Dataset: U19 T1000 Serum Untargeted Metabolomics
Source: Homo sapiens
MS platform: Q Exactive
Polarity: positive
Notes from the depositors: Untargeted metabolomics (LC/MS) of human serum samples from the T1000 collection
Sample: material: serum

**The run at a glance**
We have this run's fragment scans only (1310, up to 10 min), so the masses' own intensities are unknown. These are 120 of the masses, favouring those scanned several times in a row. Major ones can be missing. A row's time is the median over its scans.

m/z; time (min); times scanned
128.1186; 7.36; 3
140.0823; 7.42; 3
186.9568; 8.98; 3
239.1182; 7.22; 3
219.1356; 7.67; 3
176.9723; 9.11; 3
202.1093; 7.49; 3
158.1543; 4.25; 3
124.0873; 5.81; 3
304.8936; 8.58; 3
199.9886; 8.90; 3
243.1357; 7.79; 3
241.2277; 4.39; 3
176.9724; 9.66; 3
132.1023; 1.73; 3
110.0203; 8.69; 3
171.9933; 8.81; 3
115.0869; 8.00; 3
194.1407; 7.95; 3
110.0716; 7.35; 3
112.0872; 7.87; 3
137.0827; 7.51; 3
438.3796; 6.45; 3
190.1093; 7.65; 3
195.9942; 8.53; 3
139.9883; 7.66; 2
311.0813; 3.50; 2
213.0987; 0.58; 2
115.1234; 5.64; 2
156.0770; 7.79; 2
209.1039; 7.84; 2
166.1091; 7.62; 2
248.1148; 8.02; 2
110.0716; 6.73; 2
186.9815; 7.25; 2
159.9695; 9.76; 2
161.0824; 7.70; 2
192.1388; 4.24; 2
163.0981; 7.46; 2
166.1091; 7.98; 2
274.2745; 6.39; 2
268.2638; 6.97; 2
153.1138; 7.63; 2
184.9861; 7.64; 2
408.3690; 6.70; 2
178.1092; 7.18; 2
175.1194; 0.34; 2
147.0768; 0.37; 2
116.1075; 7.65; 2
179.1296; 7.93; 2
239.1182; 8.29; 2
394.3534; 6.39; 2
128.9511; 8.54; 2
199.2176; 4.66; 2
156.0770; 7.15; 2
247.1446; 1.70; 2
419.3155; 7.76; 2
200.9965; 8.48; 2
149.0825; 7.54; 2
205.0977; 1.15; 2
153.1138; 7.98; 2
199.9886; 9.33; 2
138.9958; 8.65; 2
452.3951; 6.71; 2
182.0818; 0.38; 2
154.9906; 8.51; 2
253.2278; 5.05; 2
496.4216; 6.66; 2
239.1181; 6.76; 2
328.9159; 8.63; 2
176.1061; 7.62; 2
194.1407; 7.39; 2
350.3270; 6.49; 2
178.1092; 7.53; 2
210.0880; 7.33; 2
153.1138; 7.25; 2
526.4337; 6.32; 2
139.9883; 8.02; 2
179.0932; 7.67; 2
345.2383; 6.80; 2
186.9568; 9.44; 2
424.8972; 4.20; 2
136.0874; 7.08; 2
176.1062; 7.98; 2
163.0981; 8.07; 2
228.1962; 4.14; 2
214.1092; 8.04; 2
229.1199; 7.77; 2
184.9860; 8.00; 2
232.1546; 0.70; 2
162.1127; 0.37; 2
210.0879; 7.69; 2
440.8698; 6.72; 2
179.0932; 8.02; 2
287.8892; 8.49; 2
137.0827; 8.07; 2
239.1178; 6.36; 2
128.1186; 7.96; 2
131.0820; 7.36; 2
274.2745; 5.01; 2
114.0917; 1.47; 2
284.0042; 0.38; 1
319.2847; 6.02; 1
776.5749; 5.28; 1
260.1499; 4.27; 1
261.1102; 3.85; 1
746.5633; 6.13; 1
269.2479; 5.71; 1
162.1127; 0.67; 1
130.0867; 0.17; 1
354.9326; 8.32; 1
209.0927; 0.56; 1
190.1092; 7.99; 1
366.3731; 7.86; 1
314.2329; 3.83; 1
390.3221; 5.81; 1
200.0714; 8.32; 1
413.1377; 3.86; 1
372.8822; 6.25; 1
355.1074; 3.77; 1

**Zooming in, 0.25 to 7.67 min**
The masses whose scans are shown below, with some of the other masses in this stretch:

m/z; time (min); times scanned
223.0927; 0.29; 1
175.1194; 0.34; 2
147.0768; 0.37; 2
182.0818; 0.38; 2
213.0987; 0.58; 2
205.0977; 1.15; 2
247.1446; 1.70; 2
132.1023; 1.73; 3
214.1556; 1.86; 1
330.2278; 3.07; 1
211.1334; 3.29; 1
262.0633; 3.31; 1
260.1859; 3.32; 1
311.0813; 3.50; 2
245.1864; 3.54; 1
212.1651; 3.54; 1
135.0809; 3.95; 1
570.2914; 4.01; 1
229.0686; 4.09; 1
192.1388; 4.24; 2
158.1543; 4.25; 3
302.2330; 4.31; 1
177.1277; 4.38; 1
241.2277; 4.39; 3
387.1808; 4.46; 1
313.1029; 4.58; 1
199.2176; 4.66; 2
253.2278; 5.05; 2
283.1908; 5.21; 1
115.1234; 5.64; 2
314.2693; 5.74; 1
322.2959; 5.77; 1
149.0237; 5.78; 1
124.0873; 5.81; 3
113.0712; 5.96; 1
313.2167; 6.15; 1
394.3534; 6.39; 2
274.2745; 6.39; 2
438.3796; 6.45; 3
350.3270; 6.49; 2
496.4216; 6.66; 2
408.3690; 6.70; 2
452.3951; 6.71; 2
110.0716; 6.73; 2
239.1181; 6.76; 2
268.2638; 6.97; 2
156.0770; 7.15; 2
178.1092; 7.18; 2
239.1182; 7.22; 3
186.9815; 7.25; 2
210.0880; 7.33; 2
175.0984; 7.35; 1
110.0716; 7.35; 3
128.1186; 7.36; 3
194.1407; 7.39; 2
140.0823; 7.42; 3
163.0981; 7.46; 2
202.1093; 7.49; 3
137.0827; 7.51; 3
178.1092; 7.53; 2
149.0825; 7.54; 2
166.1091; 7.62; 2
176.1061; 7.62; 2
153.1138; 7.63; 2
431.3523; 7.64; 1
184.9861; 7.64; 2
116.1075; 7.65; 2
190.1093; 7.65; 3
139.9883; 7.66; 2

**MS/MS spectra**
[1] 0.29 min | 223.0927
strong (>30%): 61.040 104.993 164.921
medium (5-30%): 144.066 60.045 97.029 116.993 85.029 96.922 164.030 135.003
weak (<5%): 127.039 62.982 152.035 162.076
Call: Ion C7H15N2O6+, likely [M+H]+ of C7H14N2O6; structure open. Class: Organooxygen compounds.
Fragment ions: 144.066 C6H10NO3+ (loss of CH5NO3); 135.003 C2H3N2O5+ (loss of C5H12O); 127.039 C6H7O3+; 116.993 C2HN2O4+; 97.029 C5H5O2+; 85.029 C4H5O2+ (loss of C3H10N2O4); 60.045 C2H6NO+ (loss of C5H9NO5)
Candidates for C7H14N2O6 [M+H]+, with the chance of each: 49% NC(=O)NC1OC(CO)C(O)C(O)C1O; 51% other

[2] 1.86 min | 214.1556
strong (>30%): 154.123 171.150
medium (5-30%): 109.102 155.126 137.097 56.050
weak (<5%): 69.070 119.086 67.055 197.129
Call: The ion is C10H20N3O2+.
Fragment ions: 171.150 C9H19N2O+ (loss of HNCO); 154.123 C9H16NO+ (loss of CH4N2O); 137.097 C9H13O+ (loss of CH7N3O); 109.102 C8H13+ (loss of C2H7N3O2); 56.050 C3H6N+ (loss of C7H14N2O2)

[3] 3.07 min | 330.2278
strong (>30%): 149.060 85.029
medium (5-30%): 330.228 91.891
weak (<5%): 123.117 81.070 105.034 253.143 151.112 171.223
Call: Tentative composition C17H32NO5+.
Fragment ions: 330.228 C17H32NO5+ (precursor); 149.060 C9H9O2+; 123.117 C9H15+; 85.029 C4H5O2+

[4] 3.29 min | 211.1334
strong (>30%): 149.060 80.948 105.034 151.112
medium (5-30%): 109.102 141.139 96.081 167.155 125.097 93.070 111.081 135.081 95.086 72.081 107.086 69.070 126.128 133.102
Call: Ion C12H19O3+, likely [M+H]+ of C12H18O3; structure open.
Fragment ions: 151.112 C10H15O+ (loss of C2H4O2); 149.060 C9H9O2+; 135.081 C9H11O+ (loss of C3H8O2); 133.102 C10H13+ (loss of C2H6O3); 125.097 C8H13O+ (loss of C4H6O2); 111.081 C7H11O+ (loss of C5H8O2); 109.102 C8H13+ (loss of C4H6O3); 107.086 C8H11+ (loss of C4H8O3); 105.034 C7H5O+; 95.086 C7H11+ (loss of C5H8O3); 93.070 C7H9+ (loss of C5H10O3); 69.070 C5H9+ (loss of C7H10O3)

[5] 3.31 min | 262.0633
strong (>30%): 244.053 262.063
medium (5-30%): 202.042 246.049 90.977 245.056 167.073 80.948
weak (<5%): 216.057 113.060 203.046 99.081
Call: [M+H]+ of C14H12ClNO2; best candidate, uncertain: 3-(4-chlorophenyl)-3-pyridin-2-ylpropanoic acid, O=C(O)CC(c1ccc(Cl)cc1)c1ccccn1. Class: Phenylpropanoic acids.
Fragment ions: 262.063 C14H13ClNO2+ (precursor); 244.053 C14H11ClNO+ (loss of H2O); 216.057 C13H11ClN+ (loss of CH2O2); 202.042 C12H9ClN+ (loss of C2H4O2); 167.073 C12H9N+•; 113.060 C6H9O2+ (loss of C8H4ClN)
Candidates for C14H12ClNO2 [M+H]+, with the chance of each: 67% 3-(4-chlorophenyl)-3-pyridin-2-ylpropanoic acid, O=C(O)CC(c1ccc(Cl)cc1)c1ccccn1; 33% other

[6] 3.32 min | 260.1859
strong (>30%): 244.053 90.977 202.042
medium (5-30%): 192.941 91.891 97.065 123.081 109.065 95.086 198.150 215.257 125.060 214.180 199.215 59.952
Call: Tentative composition C13H26NO4+. Some main peaks are unassigned, so the spectrum may be mixed.

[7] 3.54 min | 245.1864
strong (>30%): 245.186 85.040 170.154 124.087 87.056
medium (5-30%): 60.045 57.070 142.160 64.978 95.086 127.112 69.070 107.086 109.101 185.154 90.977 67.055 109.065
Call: Tentative composition C12H25N2O3+. The call may need more than this one scan.
Fragment ions: 245.186 C12H25N2O3+ (precursor); 185.154 C11H21O2+ (loss of CH4N2O); 170.154 C10H20NO+ (loss of C2H5NO2); 142.160 C9H20N+ (loss of C3H5NO3); 127.112 C8H15O+ (loss of C4H10N2O2); 109.101 C8H13+ (loss of C4H12N2O3); 109.065 C7H9O+; 107.086 C8H11+; 95.086 C7H11+ (loss of C5H14N2O3); 87.056 C3H7N2O+ (loss of C9H18O2); 85.040 C3H5N2O+ (loss of C9H20O2); 69.070 C5H9+ (loss of C7H16N2O3); 67.055 C5H7+ (loss of C7H18N2O3); 60.045 C2H6NO+ (loss of C10H19NO2); 57.070 C4H9+ (loss of C8H16N2O3)

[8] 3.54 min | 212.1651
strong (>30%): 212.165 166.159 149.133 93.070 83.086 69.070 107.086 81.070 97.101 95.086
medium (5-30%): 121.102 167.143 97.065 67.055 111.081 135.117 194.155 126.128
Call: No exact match. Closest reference: Dodecanedioic acid, O=C(O)CCCCCCCCCCC(=O)O ([M+H-H2O]+ 213.1485), shifted by -0.9840 (+HN -O). 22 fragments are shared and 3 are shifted. That gives C12H22NO2+. Treat the relationship as a lead only.
Fragment ions: 212.165 C12H22NO2+ (precursor); 167.143 C11H19O+ (loss of CH3NO); 166.159 C11H20N+ (loss of CH2O2); 149.133 C11H17+ (loss of CH5NO2); 135.117 C10H15+ (loss of C2H7NO2); 121.102 C9H13+ (loss of C3H9NO2); 111.081 C7H11O+ (loss of C5H11NO); 107.086 C8H11+ (loss of C4H11NO2); 97.101 C7H13+ (loss of C5H9NO2); 97.065 C6H9O+ (loss of C6H13NO); 95.086 C7H11+ (loss of C5H11NO2); 93.070 C7H9+ (loss of C5H13NO2); 83.086 C6H11+ (loss of C6H11NO2); 81.070 C6H9+ (loss of C6H13NO2); 69.070 C5H9+ (loss of C7H13NO2); 67.055 C5H7+ (loss of C7H15NO2)

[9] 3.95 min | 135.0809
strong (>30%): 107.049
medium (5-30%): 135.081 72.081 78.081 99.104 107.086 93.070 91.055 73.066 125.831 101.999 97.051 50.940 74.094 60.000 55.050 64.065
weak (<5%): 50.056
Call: Ion C9H11O+, likely [M+H]+ of C9H10O; structure open.
Fragment ions: 135.081 C9H11O+ (precursor); 107.086 C8H11+ (loss of CO); 107.049 C7H7O+ (loss of C2H4); 93.070 C7H9+ (loss of C2H2O); 91.055 C7H7+ (loss of C2H4O)
Candidates for C9H10O [M+H]+, with the chance of each: 5% Chromane, c1ccc2c(c1)CCCO2; 4% 2-allylphenol, C=CCc1ccccc1O; 4% Chavicol, C=CCc1ccc(O)cc1; 87% other

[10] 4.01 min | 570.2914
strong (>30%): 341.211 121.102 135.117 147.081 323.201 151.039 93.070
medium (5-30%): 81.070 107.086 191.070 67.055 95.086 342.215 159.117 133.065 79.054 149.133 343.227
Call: Ion C28H44NO11+, likely [M+NH4]+ of C28H40O11; structure open.
Fragment ions: 343.227 C22H31O3+; 341.211 C22H29O3+; 191.070 C11H11O3+; 159.117 C12H15+; 151.039 C8H7O3+; 149.133 C11H17+; 147.081 C10H11O+; 135.117 C10H15+; 133.065 C9H9O+; 121.102 C9H13+; 107.086 C8H11+; 95.086 C7H11+; 93.070 C7H9+; 81.070 C6H9+; 79.054 C6H7+; 67.055 C5H7+

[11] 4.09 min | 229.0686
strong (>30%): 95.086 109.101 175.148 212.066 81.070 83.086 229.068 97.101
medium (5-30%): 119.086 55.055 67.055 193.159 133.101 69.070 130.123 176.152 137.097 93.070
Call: Tentative composition C14H13OS+. The call may need more than this one scan.

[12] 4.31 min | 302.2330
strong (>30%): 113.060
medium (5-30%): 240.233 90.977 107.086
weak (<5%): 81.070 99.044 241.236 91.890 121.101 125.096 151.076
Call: The ion is C16H32NO4+.
Fragment ions: 240.233 C15H30NO+ (loss of CH2O3); 113.060 C6H9O2+ (loss of C10H23NO2); 107.086 C8H11+; 81.070 C6H9+

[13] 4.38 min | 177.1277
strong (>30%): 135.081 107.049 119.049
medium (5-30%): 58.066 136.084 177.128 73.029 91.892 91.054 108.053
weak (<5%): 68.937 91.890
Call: The ion is C12H17O+.
Fragment ions: 177.128 C12H17O+ (precursor); 135.081 C9H11O+ (loss of C3H6); 119.049 C8H7O+ (loss of C4H10); 107.049 C7H7O+ (loss of C5H10); 91.054 C7H7+ (loss of C5H10O)

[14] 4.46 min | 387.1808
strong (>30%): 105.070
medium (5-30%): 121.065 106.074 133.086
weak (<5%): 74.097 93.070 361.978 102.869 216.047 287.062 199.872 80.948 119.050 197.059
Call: Ion C22H27O6+, likely [M+H]+ of C22H26O6; structure open.
Fragment ions: 121.065 C8H9O+; 105.070 C8H9+
Candidates for C22H26O6 [M+H]+, with the chance of each: 51% Cc1ccc(C2OC3COC(c4ccc(C)cc4)OC3C(C(O)CO)O2)cc1; 5% Cc1ccc(C2OCC(C3OC(c4ccc(C)cc4)OC3C(O)CO)O2)cc1; 4% Cc1ccc(C2OCC(C(O)C(O)C3COC(c4ccc(C)cc4)O3)O2)cc1; 40% other

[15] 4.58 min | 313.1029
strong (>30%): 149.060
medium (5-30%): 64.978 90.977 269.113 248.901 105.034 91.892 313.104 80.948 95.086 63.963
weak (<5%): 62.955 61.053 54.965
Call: Mass differences fit CO2 to 269.113. Low-mass fragments fit 95.086 C7H11+. Candidate ion formulas, none certain: C13H17N2O7+ 0.20. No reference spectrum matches.

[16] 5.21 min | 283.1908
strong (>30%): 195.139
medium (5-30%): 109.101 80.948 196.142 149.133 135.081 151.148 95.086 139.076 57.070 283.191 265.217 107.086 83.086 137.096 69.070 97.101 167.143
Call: Ion C16H27O4+, likely [M+H]+ of C16H26O4; structure open.
Fragment ions: 283.191 C16H27O4+ (precursor); 195.139 C12H19O2+ (loss of C4H8O2); 167.143 C11H19O+ (loss of C5H8O3); 151.148 C11H19+ (loss of C5H8O4); 149.133 C11H17+ (loss of C5H10O4); 139.076 C8H11O2+ (loss of C8H16O2); 137.096 C9H13O+ (loss of C7H14O3); 135.081 C9H11O+ (loss of C7H16O3); 109.101 C8H13+ (loss of C8H14O4); 107.086 C8H11+ (loss of C8H16O4); 97.101 C7H13+ (loss of C9H14O4); 95.086 C7H11+ (loss of C9H16O4); 83.086 C6H11+; 69.070 C5H9+; 57.070 C4H9+

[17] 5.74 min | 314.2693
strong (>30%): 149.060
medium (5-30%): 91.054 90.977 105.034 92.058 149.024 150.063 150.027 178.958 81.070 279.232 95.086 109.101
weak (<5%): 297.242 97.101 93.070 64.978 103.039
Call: The ion is C18H36NO3+.

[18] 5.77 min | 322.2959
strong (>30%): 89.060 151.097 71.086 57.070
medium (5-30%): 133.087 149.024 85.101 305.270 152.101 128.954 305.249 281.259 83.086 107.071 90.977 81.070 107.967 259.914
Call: Ion C17H40NO4+, likely [M+NH4]+ of C17H36O4; structure open. Class: Organooxygen compounds.
Fragment ions: 305.270 C17H37O4+ (loss of NH3); 151.097 C6H15O4+ (loss of C11H25N); 107.071 C4H11O3+; 85.101 C6H13+; 83.086 C6H11+; 81.070 C6H9+; 71.086 C5H11+; 57.070 C4H9+

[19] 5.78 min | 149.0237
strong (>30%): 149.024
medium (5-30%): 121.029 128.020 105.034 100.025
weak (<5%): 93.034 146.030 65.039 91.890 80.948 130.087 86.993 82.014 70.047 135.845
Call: The ion is C8H5O3+. May be an in-source fragment.
Fragment ions: 149.024 C8H5O3+ (precursor); 121.029 C7H5O2+ (loss of CO); 105.034 C7H5O+ (loss of CO2); 93.034 C6H5O+ (loss of C2O2); 65.039 C5H5+ (loss of C3O3)

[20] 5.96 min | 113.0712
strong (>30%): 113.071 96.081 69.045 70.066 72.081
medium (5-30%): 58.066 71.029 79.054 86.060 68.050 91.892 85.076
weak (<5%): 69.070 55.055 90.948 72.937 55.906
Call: Ion C5H9N2O+, likely [M+H]+ of C5H8N2O; structure open.
Fragment ions: 113.071 C5H9N2O+ (precursor); 86.060 C4H8NO+ (loss of HCN); 85.076 C4H9N2+ (loss of CO); 70.066 C4H8N+ (loss of HNCO); 69.045 C3H5N2+ (loss of C2H4O); 68.050 C4H6N+ (loss of CH3NO); 58.066 C3H8N+ (loss of C2HNO); 55.055 C4H7+ (loss of CH2N2O)
Candidates for C5H8N2O [M+H]+, with the chance of each: 46% morpholine-4-carbonitrile, N#CN1CCOCC1; 8% OCCn1ccnc1; 3% 2,3,7,7a-tetrahydroimidazo[5,1-b][1,3]oxazole, C1=NCC2OCCN12; 43% other

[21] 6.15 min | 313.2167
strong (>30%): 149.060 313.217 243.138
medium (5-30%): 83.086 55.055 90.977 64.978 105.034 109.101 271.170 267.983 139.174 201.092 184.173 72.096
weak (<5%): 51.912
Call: Tentative composition C21H29O2+.
Fragment ions: 313.217 C21H29O2+ (precursor); 271.170 C18H23O2+ (loss of C3H6); 243.138 C16H19O2+ (loss of C5H10); 201.092 C13H13O2+ (loss of C8H16); 149.060 C9H9O2+ (loss of C12H20); 109.101 C8H13+; 105.034 C7H5O+; 83.086 C6H11+; 55.055 C4H7+

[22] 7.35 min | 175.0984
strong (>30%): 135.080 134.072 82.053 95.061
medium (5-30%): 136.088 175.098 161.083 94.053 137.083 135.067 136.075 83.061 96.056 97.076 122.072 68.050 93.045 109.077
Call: The ion is C9H11N4+.
Fragment ions: 175.098 C9H11N4+ (precursor); 161.083 C8H9N4+ (loss of CH2); 137.083 C6H9N4+ (loss of C3H2); 136.088 C7H10N3+ (loss of C2HN); 136.075 C6H8N4+•; 135.080 C7H9N3+•; 135.067 C6H7N4+ (loss of C3H4); 134.072 C7H8N3+ (loss of C2H3N); 122.072 C6H8N3+ (loss of C3H3N); 109.077 C6H9N2+ (loss of C3H2N2); 97.076 C5H9N2+ (loss of C4H2N2); 96.056 C4H6N3+ (loss of C5H5N); 95.061 C5H7N2+ (loss of C4H4N2); 94.053 C5H6N2+•; 93.045 C5H5N2+ (loss of C4H6N2); 83.061 C4H7N2+ (loss of C5H4N2); 68.050 C4H6N+ (loss of C5H5N3)

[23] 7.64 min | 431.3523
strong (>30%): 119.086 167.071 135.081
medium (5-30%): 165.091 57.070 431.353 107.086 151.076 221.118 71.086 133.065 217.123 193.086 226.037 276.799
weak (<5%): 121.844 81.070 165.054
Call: Tentative composition C28H47O3+.
Fragment ions: 431.353 C28H47O3+ (precursor); 221.118 C13H17O3+; 217.123 C14H17O2+; 193.086 C11H13O3+; 167.071 C9H11O3+; 165.091 C10H13O2+; 165.054 C9H9O3+; 151.076 C9H11O2+; 135.081 C9H11O+; 133.065 C9H9O+; 119.086 C9H11+; 107.086 C8H11+; 81.070 C6H9+; 71.086 C5H11+; 57.070 C4H9+

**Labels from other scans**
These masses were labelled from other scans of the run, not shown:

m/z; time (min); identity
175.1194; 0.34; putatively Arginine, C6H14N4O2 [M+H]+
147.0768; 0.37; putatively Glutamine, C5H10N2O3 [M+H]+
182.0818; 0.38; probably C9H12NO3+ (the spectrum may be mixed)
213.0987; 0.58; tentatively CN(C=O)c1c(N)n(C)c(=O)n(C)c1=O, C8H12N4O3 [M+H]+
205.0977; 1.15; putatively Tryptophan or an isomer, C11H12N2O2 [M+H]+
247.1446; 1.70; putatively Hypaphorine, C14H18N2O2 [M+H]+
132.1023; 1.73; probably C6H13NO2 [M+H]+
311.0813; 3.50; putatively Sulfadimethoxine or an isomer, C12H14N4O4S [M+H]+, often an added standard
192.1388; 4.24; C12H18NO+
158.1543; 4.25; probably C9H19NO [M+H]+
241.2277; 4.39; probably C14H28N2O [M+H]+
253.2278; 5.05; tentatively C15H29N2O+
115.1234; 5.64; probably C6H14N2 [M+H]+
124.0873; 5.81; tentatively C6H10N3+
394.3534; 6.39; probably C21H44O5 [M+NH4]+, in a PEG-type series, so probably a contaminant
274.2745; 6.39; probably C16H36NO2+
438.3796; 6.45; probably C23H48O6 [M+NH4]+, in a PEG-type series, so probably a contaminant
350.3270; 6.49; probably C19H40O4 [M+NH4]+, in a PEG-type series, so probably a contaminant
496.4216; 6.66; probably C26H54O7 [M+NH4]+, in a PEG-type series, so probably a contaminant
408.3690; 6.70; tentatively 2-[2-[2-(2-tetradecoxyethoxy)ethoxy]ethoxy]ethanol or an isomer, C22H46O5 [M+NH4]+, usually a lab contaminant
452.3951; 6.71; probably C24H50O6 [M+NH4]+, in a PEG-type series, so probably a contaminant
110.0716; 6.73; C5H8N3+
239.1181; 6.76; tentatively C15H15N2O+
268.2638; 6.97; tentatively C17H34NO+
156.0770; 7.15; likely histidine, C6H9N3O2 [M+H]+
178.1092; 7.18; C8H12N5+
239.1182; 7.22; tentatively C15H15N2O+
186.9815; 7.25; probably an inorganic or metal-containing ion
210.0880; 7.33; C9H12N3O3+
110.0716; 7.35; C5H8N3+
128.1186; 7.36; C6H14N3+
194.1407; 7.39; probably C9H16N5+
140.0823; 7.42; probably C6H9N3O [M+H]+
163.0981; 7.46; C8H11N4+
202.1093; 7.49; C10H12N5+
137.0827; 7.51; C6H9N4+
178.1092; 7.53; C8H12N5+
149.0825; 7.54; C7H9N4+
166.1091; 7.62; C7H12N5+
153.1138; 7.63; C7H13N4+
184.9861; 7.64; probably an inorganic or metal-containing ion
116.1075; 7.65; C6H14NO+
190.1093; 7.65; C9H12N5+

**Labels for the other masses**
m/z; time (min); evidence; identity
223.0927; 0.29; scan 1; probably C7H14N2O6 [M+H]+
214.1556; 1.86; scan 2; C10H20N3O2+
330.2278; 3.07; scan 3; tentatively C17H32NO5+
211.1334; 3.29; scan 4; probably C12H18O3 [M+H]+
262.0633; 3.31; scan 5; tentatively 3-(4-chlorophenyl)-3-pyridin-2-ylpropanoic acid, C14H12ClNO2 [M+H]+
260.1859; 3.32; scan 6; tentatively C13H26NO4+ (the spectrum may be mixed)
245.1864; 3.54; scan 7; tentatively C12H25N2O3+
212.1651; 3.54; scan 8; C12H22NO2+
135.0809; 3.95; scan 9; probably C9H10O [M+H]+
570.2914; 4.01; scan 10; probably C28H40O11 [M+NH4]+
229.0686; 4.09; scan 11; tentatively C14H13OS+
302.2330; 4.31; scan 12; C16H32NO4+
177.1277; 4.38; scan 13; C12H17O+
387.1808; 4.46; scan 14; probably C22H26O6 [M+H]+
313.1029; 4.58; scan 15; unknown
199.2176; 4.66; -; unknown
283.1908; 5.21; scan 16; probably C16H26O4 [M+H]+
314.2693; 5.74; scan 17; probably C18H36NO3+
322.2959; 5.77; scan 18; probably C17H36O4 [M+NH4]+
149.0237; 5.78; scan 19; C8H5O3+
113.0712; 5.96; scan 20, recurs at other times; probably C5H8N2O [M+H]+ (perhaps background, or a peak's tail)
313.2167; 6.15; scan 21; tentatively C21H29O2+
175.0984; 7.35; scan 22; C9H11N4+
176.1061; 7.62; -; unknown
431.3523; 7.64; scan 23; tentatively C28H47O3+
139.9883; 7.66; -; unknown